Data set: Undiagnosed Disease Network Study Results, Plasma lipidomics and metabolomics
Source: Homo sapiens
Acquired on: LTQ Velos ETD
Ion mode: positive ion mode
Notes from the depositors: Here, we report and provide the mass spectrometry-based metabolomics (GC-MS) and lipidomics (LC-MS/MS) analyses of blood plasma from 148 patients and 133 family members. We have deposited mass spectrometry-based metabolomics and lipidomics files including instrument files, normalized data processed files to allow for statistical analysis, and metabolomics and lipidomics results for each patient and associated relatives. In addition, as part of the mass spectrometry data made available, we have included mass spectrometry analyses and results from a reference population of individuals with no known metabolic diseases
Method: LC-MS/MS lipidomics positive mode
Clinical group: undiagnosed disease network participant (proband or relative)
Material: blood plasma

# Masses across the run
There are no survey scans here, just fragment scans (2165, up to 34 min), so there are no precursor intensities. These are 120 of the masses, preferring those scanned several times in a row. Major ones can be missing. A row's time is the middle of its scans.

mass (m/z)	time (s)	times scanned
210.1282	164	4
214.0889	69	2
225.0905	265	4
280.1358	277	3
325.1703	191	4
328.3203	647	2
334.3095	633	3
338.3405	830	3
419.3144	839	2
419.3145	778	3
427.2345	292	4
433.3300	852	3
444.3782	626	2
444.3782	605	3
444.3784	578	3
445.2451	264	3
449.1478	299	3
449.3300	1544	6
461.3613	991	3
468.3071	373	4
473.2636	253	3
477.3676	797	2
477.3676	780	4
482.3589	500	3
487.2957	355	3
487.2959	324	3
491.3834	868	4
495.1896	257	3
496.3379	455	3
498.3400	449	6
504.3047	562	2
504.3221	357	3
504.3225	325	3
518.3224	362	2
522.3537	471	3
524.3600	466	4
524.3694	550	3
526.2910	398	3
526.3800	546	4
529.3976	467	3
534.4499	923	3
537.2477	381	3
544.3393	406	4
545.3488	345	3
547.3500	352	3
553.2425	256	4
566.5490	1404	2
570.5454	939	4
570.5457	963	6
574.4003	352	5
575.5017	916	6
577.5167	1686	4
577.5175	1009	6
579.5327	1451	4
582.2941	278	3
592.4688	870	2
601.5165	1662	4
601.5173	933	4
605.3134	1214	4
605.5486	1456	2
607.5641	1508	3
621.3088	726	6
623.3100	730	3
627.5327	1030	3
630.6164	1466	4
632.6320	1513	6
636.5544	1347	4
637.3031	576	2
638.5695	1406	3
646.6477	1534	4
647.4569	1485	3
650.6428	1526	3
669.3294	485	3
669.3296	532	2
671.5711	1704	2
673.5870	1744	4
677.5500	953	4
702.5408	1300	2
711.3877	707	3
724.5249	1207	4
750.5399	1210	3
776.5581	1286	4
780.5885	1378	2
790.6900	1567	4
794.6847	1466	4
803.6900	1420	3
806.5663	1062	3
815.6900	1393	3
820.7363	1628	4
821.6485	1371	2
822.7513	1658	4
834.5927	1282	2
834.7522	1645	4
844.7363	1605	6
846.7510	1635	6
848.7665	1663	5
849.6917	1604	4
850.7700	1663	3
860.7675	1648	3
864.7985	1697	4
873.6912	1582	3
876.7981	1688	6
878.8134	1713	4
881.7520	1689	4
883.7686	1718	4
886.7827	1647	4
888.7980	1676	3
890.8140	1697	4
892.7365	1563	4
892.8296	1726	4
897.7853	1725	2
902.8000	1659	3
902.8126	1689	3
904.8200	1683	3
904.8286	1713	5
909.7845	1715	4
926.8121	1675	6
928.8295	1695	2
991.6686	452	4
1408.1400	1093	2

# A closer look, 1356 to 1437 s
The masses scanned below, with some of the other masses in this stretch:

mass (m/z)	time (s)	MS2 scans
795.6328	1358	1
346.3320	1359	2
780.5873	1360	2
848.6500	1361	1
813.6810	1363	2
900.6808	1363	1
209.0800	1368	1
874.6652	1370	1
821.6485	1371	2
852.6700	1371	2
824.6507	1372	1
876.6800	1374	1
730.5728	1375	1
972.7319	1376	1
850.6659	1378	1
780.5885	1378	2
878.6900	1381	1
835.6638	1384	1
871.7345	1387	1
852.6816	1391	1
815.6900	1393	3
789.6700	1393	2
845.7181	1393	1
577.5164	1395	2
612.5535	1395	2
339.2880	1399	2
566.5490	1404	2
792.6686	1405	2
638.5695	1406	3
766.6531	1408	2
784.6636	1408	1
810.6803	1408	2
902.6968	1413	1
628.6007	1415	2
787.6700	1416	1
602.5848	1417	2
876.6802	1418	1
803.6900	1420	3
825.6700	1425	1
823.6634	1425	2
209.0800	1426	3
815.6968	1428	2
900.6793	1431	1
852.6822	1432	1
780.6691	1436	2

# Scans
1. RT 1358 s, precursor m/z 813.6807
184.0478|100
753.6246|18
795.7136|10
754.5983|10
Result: Best ion formula, uncertain: C47H94N2O6P+.

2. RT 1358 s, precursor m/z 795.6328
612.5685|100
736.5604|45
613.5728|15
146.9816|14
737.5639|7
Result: Ion C44H89N2NaO6P+, likely [M+Na]+ of C44H89N2O6P; structure open. Confidence 0.78. Likely class: Sphingolipids.
Annotated peaks:
- m/z 146.9816 C2H5NaO4P+
- m/z 736.5604 C41H80NNaO6P+

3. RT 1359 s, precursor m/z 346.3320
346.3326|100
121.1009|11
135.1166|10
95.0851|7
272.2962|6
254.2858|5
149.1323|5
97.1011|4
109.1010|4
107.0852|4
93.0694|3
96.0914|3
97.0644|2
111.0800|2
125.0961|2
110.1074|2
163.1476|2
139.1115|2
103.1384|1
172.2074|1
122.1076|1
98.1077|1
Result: Small ions: 139.1115 C9H15O+, 135.1166 C10H15+, 125.0961 C8H13O+, 121.1009 C9H13+, 111.0800 C7H11O+, 109.1010 C8H13+, 107.0852 C8H11+, 97.1011 C7H13+, 97.0644 C6H9O+, 95.0851 C7H11+, 93.0694 C7H9+. Formula: undetermined. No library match.

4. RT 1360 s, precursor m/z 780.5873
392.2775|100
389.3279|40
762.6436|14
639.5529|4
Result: A weak lead: PE 40:3, C45H84NO8P, [M+H-H2O]+. Confidence 0.68.
Annotated peaks:
- m/z 389.3279 C25H43NO2+•
- m/z 392.2775 C23H38NO4+

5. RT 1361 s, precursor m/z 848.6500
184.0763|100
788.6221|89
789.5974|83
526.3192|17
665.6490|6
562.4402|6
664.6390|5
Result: Best ion formula, uncertain: C50H91NO7P+. This scan alone may not settle the call.

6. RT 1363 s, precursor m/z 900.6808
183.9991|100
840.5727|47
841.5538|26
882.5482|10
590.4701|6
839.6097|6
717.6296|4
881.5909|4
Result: Best ion formula, uncertain: C54H95NO7P+. This scan alone may not settle the call.

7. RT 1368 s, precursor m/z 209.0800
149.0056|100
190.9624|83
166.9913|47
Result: Best ion formula, uncertain: C11H13O4+. This scan alone may not settle the call. Some main peaks are unassigned, so the spectrum may be mixed.

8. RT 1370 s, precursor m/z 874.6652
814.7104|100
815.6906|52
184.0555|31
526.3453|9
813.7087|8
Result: Best ion formula, uncertain: C52H93NO7P+. This scan alone may not settle the call. Some main peaks are unassigned, so the spectrum may be mixed.

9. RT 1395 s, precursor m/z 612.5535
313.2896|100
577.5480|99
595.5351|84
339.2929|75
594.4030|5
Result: Composition C37H74NO5+; not identified further. This scan alone may not settle the call.

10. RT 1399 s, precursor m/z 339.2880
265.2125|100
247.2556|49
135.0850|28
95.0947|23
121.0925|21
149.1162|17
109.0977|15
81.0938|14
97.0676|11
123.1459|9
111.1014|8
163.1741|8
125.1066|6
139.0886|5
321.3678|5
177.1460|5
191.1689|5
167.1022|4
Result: Composition C21H39O3+; not identified further. This scan alone may not settle the call. Some main peaks are unassigned, so the spectrum may be mixed.

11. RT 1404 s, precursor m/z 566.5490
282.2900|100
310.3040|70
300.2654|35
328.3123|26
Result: Best ion formula, uncertain: C36H72NO3+.

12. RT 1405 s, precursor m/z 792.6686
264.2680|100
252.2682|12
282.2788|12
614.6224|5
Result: Likely the lipid HexCer 42:2;O2 (C48H91NO8, [M+H-H2O]+). Confidence 0.82.
Annotated peaks:
- m/z 252.2682 C17H34N+
- m/z 264.2680 C18H34N+
- m/z 282.2788 C18H36NO+
- m/z 614.6224 C42H80NO+

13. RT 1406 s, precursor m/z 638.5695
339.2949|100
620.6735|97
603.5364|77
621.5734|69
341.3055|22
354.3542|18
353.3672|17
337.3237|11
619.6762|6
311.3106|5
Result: Composition C39H76NO5+; not identified further.

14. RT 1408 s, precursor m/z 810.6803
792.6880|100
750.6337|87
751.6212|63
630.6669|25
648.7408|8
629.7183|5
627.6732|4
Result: Composition C48H92NO8+; not identified further. This scan alone may not settle the call. Some main peaks are unassigned, so the spectrum may be mixed.

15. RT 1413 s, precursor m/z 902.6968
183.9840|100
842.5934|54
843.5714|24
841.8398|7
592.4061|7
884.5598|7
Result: Best ion formula, uncertain: C54H97NO7P+. This scan alone may not settle the call. Some main peaks are unassigned, so the spectrum may be mixed.

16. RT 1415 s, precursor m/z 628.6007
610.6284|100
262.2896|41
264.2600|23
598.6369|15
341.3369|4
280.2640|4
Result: Composition C42H78NO2+; not identified further. This scan alone may not settle the call. Some main peaks are unassigned, so the spectrum may be mixed.

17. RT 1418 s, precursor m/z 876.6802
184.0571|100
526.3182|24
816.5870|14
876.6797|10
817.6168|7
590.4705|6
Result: Best ion formula, uncertain: C52H95NO7P+. This scan alone may not settle the call.

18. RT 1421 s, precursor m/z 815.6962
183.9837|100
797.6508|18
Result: Best ion formula, uncertain: C47H96N2O6P+. Some main peaks are unassigned, so the spectrum may be mixed.

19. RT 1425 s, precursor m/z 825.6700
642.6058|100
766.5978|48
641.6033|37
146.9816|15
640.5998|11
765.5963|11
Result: A weak lead: SM 41:1;O2, C46H93N2O6P, [M+Na]+. The selected precursor is its M+2 isotope peak. Confidence 0.51.

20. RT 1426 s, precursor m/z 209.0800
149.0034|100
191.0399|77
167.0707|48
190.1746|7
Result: Best ion formula, uncertain: C11H13O4+. Some main peaks are unassigned, so the spectrum may be mixed.

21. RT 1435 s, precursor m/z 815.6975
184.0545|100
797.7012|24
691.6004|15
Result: Best ion formula, uncertain: C47H96N2O6P+. Some main peaks are unassigned, so the spectrum may be mixed.

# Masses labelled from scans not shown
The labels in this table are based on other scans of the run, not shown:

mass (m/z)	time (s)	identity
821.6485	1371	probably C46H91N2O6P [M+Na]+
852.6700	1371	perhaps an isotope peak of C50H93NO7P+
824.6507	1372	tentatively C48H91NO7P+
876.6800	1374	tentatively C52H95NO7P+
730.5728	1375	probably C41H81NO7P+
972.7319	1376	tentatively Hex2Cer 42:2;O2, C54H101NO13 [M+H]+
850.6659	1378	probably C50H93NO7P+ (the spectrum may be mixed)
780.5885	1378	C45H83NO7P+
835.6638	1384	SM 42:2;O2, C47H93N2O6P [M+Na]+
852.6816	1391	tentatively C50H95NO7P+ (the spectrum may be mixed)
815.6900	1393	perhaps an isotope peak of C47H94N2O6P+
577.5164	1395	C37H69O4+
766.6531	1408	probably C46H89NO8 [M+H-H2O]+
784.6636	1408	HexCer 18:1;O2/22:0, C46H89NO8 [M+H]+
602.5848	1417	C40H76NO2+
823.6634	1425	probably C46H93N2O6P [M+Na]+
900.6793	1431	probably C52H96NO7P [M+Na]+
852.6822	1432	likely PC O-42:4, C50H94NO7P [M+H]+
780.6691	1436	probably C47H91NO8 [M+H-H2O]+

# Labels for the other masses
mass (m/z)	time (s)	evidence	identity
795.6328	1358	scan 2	probably C44H89N2O6P [M+Na]+
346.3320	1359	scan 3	unlabelled
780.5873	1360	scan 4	tentatively PE 40:3, C45H84NO8P [M+H-H2O]+
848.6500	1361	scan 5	tentatively C50H91NO7P+
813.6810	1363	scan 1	tentatively C47H94N2O6P+
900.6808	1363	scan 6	tentatively C54H95NO7P+
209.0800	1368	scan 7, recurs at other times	tentatively C11H13O4+ (the spectrum may be mixed) (perhaps background, or a peak's tail)
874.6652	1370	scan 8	tentatively C52H93NO7P+ (the spectrum may be mixed)
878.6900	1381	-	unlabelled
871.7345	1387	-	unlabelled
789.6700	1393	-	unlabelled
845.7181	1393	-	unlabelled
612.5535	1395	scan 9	probably C37H74NO5+
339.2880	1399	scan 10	probably C21H39O3+ (the spectrum may be mixed)
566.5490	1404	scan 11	tentatively C36H72NO3+
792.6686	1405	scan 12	likely HexCer 42:2;O2, C48H91NO8 [M+H-H2O]+
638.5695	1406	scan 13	probably C39H76NO5+
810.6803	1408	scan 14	probably C48H92NO8+ (the spectrum may be mixed)
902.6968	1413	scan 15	tentatively C54H97NO7P+ (the spectrum may be mixed)
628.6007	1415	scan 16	probably C42H78NO2+ (the spectrum may be mixed)
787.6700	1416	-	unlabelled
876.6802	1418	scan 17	tentatively C52H95NO7P+
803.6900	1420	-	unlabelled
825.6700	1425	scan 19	perhaps an isotope peak of C46H93N2NaO6P+
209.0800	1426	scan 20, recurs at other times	tentatively C11H13O4+ (the spectrum may be mixed) (perhaps background, or a peak's tail)
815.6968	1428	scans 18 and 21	tentatively C47H96N2O6P+ (the spectrum may be mixed)